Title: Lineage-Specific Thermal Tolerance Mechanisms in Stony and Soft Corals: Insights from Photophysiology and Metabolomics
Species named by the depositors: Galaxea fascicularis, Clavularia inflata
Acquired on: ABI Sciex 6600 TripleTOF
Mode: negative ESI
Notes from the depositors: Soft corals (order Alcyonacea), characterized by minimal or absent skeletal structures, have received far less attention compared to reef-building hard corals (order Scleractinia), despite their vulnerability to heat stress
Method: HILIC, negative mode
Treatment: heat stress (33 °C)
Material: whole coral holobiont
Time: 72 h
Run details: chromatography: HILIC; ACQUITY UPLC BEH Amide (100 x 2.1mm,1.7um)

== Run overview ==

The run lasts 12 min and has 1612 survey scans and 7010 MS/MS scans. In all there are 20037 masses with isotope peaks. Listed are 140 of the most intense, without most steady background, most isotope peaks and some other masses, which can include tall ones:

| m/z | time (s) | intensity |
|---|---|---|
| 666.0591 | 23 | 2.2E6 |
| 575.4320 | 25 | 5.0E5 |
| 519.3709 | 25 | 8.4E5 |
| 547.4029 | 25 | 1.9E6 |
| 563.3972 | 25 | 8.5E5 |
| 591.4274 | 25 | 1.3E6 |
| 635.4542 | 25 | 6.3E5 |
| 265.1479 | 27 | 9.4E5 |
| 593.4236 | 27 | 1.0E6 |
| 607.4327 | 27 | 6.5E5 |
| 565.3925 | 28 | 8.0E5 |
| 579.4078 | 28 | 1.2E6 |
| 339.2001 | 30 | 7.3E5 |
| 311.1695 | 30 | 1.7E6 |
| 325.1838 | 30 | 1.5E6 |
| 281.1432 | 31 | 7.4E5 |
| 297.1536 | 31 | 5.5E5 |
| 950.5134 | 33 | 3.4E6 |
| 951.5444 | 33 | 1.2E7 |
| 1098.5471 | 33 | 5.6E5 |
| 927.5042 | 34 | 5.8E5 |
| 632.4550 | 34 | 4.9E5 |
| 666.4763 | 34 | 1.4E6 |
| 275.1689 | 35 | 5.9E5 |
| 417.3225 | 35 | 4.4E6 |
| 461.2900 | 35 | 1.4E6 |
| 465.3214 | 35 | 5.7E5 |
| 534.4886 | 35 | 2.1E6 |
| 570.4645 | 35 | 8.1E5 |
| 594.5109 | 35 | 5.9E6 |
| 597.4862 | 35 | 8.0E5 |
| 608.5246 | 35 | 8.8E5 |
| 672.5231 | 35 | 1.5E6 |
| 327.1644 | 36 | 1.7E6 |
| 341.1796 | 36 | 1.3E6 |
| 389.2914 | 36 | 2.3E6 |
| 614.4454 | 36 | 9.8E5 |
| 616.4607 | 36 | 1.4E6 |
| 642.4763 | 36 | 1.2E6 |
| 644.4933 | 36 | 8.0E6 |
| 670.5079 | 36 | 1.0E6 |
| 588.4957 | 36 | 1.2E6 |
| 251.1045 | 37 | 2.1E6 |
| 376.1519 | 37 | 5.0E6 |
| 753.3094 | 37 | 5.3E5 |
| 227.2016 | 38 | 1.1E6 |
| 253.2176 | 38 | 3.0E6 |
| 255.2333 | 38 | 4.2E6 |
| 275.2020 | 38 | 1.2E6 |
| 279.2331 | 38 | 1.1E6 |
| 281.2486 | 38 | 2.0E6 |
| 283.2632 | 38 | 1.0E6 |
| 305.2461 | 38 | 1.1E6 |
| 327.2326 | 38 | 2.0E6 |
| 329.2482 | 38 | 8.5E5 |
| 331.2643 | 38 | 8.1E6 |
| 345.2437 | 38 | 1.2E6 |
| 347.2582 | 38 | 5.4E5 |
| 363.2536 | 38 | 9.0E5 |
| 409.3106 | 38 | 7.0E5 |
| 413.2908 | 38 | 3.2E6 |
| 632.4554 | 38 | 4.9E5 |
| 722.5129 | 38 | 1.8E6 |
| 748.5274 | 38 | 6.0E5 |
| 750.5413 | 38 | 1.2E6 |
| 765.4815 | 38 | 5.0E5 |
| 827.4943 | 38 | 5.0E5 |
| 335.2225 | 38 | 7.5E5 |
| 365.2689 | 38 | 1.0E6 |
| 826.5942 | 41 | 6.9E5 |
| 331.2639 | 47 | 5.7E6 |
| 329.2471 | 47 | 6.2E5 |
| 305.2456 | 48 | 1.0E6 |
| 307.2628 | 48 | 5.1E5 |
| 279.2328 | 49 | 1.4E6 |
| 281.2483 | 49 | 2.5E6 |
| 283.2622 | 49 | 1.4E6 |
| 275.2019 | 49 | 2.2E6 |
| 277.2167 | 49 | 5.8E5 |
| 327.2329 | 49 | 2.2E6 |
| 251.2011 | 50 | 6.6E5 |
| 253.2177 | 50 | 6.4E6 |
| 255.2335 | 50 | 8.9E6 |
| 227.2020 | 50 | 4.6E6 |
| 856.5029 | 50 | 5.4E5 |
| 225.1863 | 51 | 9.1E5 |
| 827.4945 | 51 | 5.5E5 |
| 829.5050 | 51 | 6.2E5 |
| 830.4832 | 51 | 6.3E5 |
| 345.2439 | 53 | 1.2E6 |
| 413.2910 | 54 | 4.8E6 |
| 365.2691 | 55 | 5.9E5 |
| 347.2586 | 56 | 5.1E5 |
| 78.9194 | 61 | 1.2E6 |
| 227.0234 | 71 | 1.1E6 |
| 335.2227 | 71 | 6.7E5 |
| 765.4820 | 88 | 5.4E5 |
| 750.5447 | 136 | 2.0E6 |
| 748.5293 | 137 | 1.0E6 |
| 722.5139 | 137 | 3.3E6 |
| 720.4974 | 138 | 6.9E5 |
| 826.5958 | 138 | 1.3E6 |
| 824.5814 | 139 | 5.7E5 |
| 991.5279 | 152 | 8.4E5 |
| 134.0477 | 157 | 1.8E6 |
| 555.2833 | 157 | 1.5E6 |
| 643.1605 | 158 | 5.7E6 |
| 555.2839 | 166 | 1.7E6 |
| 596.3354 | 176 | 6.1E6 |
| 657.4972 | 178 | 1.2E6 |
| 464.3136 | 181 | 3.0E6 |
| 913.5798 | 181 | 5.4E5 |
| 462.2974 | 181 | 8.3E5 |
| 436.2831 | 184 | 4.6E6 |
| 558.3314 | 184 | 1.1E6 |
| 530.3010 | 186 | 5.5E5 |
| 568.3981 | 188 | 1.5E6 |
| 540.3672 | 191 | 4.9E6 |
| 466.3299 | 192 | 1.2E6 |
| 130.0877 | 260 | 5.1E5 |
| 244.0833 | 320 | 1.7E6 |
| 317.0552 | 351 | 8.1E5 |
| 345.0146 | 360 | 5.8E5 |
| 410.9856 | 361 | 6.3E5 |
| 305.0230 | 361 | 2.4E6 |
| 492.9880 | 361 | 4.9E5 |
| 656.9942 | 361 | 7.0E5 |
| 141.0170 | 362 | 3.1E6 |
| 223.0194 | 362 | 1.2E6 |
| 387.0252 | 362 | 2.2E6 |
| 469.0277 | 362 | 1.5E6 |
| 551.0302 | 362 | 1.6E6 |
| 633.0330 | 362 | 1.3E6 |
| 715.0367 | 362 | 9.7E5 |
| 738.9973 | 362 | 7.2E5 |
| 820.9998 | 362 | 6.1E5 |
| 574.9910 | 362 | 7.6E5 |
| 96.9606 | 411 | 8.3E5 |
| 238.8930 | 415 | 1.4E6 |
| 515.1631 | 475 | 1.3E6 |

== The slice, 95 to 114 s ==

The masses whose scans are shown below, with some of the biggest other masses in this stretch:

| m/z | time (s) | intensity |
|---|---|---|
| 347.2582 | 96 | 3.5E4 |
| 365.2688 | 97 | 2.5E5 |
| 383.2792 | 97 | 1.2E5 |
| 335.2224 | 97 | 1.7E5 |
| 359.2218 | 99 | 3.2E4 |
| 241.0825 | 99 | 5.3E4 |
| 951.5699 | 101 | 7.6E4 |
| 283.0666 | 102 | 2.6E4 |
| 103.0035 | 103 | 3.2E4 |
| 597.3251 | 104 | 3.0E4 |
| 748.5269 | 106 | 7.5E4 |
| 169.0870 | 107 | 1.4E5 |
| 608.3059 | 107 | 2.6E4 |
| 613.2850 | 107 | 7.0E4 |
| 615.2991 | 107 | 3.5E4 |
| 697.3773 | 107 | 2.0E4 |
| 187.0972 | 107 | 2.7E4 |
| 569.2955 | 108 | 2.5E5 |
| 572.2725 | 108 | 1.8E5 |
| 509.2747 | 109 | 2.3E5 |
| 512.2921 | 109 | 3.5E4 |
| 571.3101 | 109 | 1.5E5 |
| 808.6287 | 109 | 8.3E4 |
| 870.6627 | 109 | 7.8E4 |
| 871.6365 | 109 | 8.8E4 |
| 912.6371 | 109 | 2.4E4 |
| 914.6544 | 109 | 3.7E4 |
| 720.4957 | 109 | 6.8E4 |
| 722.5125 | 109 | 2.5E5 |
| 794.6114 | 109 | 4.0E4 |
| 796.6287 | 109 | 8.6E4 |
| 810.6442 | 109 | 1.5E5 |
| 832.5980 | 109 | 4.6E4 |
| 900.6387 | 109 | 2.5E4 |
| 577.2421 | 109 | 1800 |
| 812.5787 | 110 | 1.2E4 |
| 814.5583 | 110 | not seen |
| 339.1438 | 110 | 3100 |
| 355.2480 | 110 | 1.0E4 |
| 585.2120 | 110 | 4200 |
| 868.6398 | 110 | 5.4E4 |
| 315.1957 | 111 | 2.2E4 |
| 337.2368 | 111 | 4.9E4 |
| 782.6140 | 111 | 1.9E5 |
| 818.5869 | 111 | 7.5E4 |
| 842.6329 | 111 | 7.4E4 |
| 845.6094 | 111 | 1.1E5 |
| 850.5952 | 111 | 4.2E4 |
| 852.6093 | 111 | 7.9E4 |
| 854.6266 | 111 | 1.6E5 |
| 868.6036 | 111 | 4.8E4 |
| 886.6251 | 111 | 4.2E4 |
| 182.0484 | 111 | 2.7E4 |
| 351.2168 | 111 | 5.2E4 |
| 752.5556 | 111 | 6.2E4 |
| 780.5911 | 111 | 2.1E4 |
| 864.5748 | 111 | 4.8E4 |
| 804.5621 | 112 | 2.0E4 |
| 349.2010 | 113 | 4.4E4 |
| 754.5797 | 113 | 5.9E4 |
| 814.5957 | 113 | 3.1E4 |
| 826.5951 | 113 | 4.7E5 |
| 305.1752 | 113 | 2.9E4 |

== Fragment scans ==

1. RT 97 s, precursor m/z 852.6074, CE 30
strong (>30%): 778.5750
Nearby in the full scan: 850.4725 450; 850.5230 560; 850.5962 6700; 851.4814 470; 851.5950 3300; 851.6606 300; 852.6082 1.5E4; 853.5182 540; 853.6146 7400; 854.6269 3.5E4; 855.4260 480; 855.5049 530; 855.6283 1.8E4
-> Likely the lipid PC O-38:5 (C46H84NO7P, [M+CH3COO]-). Confidence 0.78.
Annotated peaks:
- 778.5750 C45H81NO7P- loss of C3H6O2

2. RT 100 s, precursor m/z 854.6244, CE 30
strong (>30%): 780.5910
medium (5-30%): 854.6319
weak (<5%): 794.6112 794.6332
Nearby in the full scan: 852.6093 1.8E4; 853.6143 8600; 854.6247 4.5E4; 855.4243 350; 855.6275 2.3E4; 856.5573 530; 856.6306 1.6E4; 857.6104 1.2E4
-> The ion is C48H89NO9P-. Confidence 0.94. Likely class: Glycerophospholipids.
Annotated peaks:
- 854.6319 C48H89NO9P- (precursor)
- 780.5910 C45H83NO7P- loss of C3H6O2

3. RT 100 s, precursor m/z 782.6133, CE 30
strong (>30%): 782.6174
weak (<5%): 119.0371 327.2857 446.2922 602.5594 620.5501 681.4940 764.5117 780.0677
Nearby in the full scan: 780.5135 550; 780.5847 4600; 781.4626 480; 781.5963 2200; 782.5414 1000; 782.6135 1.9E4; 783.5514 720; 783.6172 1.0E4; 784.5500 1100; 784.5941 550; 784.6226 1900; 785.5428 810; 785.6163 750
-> Best ion formula, uncertain: C45H84NO9-. This scan alone may not settle the call.

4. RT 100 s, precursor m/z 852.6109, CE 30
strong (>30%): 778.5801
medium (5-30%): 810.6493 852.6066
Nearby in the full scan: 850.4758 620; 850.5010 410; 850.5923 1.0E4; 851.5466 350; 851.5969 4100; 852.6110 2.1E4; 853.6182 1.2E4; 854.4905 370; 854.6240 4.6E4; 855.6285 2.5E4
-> The ion is C48H87NO9P-.

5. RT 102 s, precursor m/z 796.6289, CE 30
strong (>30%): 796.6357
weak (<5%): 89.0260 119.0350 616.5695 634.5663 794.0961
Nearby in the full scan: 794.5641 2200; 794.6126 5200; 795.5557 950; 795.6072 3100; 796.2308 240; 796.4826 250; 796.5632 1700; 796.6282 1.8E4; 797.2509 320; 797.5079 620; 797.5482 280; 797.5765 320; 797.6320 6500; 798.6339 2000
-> Lipid HexCer 40:2;O3 (C46H87NO9, [M-H]-); chains and positions are not fixed. Confidence 0.90.
Annotated peaks:
- 796.6357 C46H86NO9- (precursor)
- 634.5663 C36H76NO7-
- 616.5695 C40H74NO3-
- 119.0350 C4H7O4-

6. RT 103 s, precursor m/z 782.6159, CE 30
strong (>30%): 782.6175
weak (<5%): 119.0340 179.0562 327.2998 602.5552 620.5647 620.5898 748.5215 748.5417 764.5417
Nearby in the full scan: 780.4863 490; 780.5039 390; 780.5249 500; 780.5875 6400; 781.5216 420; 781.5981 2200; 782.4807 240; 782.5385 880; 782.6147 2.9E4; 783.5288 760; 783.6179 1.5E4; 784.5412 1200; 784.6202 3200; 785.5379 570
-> Ion C45H84NO9-, likely [M-H]- of C45H85NO9; structure open. Confidence 0.86. Likely class: Sphingolipids.
Annotated peaks:
- 782.6175 C45H84NO9- (precursor)
- 620.5898 C44H76O-•
- 620.5647 C39H74NO4-
- 602.5552 C39H72NO3-
- 179.0562 C6H11O6-
- 119.0340 C4H7O4-

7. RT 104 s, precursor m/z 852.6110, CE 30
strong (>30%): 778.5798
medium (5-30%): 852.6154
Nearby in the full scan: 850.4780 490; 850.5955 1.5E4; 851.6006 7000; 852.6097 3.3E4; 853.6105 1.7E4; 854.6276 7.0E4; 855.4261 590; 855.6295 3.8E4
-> The ion is C48H87NO9P-. This scan alone may not settle the call.

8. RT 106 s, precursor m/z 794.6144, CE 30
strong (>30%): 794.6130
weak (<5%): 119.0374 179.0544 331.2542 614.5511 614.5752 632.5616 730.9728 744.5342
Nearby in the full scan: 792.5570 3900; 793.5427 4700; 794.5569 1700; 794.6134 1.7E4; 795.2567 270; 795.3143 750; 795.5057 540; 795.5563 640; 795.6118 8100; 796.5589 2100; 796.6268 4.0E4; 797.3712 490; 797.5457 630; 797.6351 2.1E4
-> Likely the lipid HexCer 40:3;O3 (C46H85NO9, [M-H]-). Confidence 0.87.
Annotated peaks:
- 794.6130 C46H84NO9- (precursor)
- 632.5616 C40H74NO4-
- 614.5752 C37H76NO5-
- 614.5511 C40H72NO3-
- 119.0374 C7H5NO-•

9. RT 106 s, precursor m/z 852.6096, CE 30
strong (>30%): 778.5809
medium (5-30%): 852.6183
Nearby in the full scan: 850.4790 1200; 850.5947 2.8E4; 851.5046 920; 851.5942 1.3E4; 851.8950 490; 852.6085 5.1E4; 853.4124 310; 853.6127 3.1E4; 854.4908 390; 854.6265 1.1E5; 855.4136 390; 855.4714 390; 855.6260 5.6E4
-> The ion is C48H87NO9P-. This scan alone may not settle the call.

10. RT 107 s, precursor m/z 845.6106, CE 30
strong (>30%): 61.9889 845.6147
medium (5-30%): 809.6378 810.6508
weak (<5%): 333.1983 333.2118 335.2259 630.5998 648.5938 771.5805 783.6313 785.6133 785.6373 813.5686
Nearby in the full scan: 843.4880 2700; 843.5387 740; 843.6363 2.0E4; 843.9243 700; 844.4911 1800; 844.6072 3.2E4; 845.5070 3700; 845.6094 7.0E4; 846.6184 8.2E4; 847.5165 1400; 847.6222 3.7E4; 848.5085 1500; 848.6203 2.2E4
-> Appears at about the same time as scan 6, and the two masses fit one molecule, C45H85NO9, as [M-H]- there and [M+NO3]- here. Without that clue: Best ion formula, uncertain: C46H87NO10P-. What was isolated is the M+1 isotope of that ion. Confidence 0.73.

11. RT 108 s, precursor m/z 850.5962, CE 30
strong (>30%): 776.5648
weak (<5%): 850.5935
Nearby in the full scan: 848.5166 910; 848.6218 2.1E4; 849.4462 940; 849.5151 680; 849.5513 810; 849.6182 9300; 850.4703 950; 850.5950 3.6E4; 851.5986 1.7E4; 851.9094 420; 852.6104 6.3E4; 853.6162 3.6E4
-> Elutes with scan 6, and together they fit one molecule, C45H85NO9, as [M-H]- there and [M-H+HCOONa]- here. From this scan alone: The ion is C48H85NO9P-. This scan alone may not settle the call.

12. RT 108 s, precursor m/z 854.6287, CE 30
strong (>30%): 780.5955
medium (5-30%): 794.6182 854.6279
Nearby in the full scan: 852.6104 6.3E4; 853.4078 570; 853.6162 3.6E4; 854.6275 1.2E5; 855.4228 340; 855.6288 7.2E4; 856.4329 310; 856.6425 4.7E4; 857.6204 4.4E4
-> Appears at about the same time as scan 8, and together they fit one molecule, C46H85NO9, as [M-H]- there and [M+CH3COO]- here. From this scan alone: The ion is C48H89NO9P-.

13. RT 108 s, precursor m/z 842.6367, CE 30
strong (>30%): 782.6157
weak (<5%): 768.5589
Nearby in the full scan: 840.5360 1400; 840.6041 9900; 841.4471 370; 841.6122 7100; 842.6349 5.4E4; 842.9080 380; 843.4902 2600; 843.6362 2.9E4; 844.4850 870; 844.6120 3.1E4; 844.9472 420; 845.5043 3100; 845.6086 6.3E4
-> Appears at about the same time as scan 5, and the two masses fit one molecule, C46H87NO9, as [M-H]- there and [M+HCOO]- here. So this ion is probably C47H88NO11-.
Annotated peaks:
- 782.6157 C45H84NO9- loss of C2H4O2

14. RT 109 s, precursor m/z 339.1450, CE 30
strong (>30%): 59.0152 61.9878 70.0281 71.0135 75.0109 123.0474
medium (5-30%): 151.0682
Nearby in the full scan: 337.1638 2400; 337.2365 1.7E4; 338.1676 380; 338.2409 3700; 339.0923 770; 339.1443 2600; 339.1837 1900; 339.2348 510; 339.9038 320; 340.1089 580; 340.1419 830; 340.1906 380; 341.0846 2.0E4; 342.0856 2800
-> Best ion formula, uncertain: C17H23O7-. The spectrum may be mixed.

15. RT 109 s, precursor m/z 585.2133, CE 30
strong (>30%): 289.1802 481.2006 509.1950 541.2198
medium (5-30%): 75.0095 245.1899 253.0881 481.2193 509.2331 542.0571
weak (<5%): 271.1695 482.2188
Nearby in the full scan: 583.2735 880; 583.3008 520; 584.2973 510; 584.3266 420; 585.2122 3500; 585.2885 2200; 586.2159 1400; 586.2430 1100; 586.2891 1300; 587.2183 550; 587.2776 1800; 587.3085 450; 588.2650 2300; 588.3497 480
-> Low-mass fragments fit 75.0095 C2H3O3-. Candidate ion formulas, none certain: C27H38O12P- 0.24. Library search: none.

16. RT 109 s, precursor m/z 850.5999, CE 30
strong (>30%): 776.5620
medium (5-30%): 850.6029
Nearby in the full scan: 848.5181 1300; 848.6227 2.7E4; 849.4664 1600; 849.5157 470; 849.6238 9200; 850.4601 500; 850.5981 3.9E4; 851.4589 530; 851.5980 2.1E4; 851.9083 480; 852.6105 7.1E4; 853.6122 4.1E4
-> Elutes with scan 6, and the two masses fit one molecule, C45H85NO9, as [M-H]- there and [M-H+HCOONa]- here. That would make the ion C46H85NNaO11-.
Annotated peaks:
- 850.6029 C46H85NNaO11- (precursor)
- 776.5620 C43H79NNaO9- loss of C3H6O2

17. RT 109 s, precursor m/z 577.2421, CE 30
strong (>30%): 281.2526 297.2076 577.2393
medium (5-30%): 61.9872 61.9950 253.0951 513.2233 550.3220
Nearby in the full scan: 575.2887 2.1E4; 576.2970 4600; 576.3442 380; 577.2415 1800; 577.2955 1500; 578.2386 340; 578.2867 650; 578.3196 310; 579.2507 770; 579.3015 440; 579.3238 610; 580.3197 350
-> Candidate ion formulas, none certain: C29H36F3N4O3S- 0.09. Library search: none.

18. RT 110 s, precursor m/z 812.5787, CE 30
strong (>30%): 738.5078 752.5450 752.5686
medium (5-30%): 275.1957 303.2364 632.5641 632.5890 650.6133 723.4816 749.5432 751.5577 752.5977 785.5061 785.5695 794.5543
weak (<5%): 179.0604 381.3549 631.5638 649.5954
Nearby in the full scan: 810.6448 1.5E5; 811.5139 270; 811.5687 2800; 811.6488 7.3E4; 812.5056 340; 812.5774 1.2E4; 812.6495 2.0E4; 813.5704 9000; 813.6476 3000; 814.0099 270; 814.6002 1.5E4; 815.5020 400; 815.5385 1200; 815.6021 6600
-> Best ion formula, uncertain: C45H83NO9P-. The spectrum may be mixed.

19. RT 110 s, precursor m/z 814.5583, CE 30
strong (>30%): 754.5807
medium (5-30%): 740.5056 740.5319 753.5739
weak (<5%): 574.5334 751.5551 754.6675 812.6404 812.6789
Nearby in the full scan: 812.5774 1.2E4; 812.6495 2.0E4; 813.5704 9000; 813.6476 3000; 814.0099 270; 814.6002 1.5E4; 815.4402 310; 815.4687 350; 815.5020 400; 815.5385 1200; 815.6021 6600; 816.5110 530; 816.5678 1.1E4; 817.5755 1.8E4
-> Best ion formula, uncertain: C44H81NO10P-.

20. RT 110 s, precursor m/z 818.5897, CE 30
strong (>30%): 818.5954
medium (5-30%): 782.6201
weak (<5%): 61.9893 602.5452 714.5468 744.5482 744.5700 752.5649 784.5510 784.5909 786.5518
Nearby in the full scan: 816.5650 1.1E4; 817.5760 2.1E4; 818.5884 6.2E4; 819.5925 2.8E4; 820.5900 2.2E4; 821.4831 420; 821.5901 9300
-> Elutes with scan 6, and the two masses fit one molecule, C45H85NO9, as [M-H]- there and [M+Cl]- here. Lipid HexCer 39:2;O3 (C45H85NO9, [M+Cl]-); chains and positions are not fixed. This ion alone may not settle the call. Confidence 0.91.
Annotated peaks:
- 818.5954 C45H85ClNO9- (precursor)
- 784.5510 C44H79ClNO8-
- 782.6201 C45H84NO9- loss of HCl
- 752.5649 C44H79ClNO6-

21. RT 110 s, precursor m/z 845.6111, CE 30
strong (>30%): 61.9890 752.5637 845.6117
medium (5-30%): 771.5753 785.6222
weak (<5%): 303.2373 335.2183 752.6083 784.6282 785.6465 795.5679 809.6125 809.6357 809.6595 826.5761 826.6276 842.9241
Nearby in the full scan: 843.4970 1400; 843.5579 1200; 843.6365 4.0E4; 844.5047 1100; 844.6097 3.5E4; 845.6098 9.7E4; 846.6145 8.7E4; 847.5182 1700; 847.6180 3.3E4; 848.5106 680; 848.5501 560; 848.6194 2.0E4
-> Comes out with scan 20, and together they fit one molecule, C45H85NO9, as [M+Cl]- there and [M+NO3]- here. From this scan alone: Best ion formula, uncertain: C46H87NO10P-. What was isolated is the M+1 isotope of that ion. Confidence 0.76.

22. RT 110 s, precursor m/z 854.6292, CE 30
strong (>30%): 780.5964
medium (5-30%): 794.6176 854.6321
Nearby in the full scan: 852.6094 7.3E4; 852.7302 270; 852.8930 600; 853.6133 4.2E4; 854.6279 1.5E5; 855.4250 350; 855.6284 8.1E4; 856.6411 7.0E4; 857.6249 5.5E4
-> Comes out with scan 8, and the two masses fit one molecule, C46H85NO9, as [M-H]- there and [M+CH3COO]- here. Without that clue: The ion is C48H89NO9P-.

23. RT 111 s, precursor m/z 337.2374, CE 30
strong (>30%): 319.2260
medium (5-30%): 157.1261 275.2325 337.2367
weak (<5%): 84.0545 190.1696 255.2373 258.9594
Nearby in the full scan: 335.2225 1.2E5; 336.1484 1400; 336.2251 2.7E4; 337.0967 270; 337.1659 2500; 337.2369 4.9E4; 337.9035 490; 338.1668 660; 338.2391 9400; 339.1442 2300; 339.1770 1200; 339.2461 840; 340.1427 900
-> The ion is C20H33O4-. This ion alone may not settle the call. Confidence 0.94.
Annotated peaks:
- 337.2367 C20H33O4- (precursor)
- 319.2260 C20H31O3- loss of H2O

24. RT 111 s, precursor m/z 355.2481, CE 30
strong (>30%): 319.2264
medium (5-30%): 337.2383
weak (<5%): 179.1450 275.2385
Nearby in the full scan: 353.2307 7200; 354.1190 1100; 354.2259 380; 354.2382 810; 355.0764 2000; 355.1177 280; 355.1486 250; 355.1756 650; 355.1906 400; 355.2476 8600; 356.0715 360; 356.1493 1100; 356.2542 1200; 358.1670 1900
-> Ion C20H35O5-, likely [M-H]- of C20H36O5; structure open. Confidence 0.77. Likely class: Fatty Acyls.
Annotated peaks:
- 337.2383 C20H33O4- loss of H2O
- 319.2264 C20H31O3- loss of 2 H2O
- 275.2385 C19H31O- loss of CH4O4
Chance of each structure for C20H36O5 [M-H]-:
- 13,14-dihydro Prostaglandin E1, CCCCCC(O)CCC1C(O)CC(=O)C1CCCCCCC(=O)O (12%)
- other (88%)

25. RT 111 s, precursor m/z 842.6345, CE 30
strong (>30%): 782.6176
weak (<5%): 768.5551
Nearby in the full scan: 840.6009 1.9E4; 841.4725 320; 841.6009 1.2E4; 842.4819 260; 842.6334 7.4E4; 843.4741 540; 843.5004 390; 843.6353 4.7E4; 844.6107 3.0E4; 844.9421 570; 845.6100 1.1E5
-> Comes out with scan 5, and together they fit one molecule, C46H87NO9, as [M-H]- there and [M+HCOO]- here. So this ion is probably C47H88NO11-.
Annotated peaks:
- 782.6176 C45H84NO9- loss of C2H4O2

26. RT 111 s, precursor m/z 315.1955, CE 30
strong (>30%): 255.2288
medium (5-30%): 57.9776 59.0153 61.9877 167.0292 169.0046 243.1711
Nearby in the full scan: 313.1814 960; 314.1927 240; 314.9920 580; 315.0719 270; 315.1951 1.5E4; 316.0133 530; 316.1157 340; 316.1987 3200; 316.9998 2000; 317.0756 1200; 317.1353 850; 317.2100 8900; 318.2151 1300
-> Best ion formula, uncertain: C20H27O3-. Much of the strong signal is not assigned to this ion.

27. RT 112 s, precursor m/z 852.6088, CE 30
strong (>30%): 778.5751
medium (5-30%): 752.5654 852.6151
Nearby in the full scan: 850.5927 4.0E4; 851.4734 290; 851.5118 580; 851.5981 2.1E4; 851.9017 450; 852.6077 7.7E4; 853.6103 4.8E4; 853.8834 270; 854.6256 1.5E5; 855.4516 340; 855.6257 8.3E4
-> Likely the lipid PC O-38:5 (C46H84NO7P, [M+CH3COO]-). Confidence 0.77.
Annotated peaks:
- 852.6151 C48H87NO9P- (precursor)
- 778.5751 C45H81NO7P- loss of C3H6O2

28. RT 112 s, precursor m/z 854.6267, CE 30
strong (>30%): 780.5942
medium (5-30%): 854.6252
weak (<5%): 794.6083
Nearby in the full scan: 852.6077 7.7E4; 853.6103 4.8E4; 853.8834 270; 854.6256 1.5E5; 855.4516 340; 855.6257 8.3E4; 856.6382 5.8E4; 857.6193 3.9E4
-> Comes out with scan 8, and together they fit one molecule, C46H85NO9, as [M-H]- there and [M+CH3COO]- here. From this scan alone: The ion is C48H89NO9P-. Confidence 0.94.

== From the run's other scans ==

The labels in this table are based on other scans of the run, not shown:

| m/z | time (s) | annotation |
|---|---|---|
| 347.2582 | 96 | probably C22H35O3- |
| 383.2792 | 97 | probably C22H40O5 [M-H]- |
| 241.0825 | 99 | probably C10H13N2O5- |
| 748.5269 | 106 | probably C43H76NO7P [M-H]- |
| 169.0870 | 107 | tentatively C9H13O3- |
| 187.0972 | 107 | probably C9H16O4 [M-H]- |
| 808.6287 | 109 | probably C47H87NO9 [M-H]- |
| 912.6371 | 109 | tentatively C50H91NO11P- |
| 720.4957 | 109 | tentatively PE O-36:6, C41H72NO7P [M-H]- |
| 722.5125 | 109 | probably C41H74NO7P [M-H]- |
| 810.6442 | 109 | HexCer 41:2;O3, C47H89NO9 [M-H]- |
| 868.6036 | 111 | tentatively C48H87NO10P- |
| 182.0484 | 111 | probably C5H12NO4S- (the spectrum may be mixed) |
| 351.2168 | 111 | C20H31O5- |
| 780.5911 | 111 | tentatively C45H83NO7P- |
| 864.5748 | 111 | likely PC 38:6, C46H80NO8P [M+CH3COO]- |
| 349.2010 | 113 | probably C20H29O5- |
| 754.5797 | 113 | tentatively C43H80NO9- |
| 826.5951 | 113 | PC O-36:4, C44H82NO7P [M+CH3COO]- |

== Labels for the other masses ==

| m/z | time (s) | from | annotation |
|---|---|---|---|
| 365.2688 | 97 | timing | probably [M-H-H2O]- of the molecule that gives 383.2792 (C22H40O5) |
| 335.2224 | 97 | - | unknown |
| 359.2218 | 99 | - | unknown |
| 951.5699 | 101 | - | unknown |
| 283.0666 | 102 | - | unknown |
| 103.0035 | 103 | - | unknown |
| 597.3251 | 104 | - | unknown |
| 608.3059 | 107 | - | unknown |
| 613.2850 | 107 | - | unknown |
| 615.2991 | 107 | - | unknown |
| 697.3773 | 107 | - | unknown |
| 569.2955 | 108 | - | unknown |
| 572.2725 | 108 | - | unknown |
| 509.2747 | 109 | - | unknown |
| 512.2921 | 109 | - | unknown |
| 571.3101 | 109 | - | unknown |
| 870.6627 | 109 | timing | probably [M+CH3COO]- of the molecule that gives 810.6442 (HexCer 41:2;O3) |
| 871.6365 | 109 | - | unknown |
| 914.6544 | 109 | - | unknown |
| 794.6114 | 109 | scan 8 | likely HexCer 40:3;O3, C46H85NO9 [M-H]- |
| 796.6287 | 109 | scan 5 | HexCer 40:2;O3, C46H87NO9 [M-H]- |
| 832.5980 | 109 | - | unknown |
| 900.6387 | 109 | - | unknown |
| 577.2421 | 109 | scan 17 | unknown |
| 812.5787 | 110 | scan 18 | tentatively C45H83NO9P- (the spectrum may be mixed) |
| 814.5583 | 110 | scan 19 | tentatively C44H81NO10P- (not in the survey scan, so doubtful) |
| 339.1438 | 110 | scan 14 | tentatively C17H23O7- (the spectrum may be mixed) |
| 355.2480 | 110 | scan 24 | probably C20H36O5 [M-H]- |
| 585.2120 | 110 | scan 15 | unknown |
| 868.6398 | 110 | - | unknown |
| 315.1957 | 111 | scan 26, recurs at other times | tentatively C20H27O3- (the spectrum may be mixed) (perhaps background, or a peak's tail) |
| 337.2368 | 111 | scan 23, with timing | probably [M-H-H2O]- of the molecule that gives 355.2480 (C20H36O5) |
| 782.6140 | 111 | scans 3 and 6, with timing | probably [M-H]- of the molecule that gives 818.5869 (likely HexCer 39:2;O3) |
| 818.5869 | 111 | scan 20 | likely HexCer 39:2;O3, C45H85NO9 [M+Cl]- |
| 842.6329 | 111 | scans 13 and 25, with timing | probably [M+HCOO]- of the molecule that gives 796.6287 (HexCer 40:2;O3) |
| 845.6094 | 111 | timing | probably [M+NO3]- of the molecule that gives 818.5869 (likely HexCer 39:2;O3) |
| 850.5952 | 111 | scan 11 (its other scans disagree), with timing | probably C48H85NO9P-, though it may just be [M-H+HCOONa]- of the molecule that gives 818.5869 (likely HexCer 39:2;O3) |
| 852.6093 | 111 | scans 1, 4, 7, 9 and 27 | likely PC O-38:5, C46H84NO7P [M+CH3COO]- |
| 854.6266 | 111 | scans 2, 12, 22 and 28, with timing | C48H89NO9P-, though it may just be [M+CH3COO]- of the molecule that gives 794.6114 (likely HexCer 40:3;O3) |
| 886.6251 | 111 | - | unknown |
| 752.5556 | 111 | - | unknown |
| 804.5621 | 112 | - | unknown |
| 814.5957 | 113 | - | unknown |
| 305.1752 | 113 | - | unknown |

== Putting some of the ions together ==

- At 97 s, 2 masses probably come from one molecule, C22H40O5: 383.2792 [M-H]- and 365.2688 [M-H-H2O]-.
- At 109 s, 2 masses probably come from one molecule, HexCer 40:2;O3 (C46H87NO9): 796.6287 [M-H]- and 842.6329 [M+HCOO]-.
- At 109 s, 2 masses probably come from one molecule, HexCer 41:2;O3 (C47H89NO9): 810.6442 [M-H]- and 870.6627 [M+CH3COO]-.
- At 110 s, 2 masses probably come from one molecule, C20H36O5: 355.2480 [M-H]- and 337.2368 [M-H-H2O]-.
- At 111 s, 3 masses probably come from one molecule, likely HexCer 39:2;O3 (C45H85NO9): 818.5869 [M+Cl]-, 782.6140 [M-H]- and 845.6094 [M+NO3]-.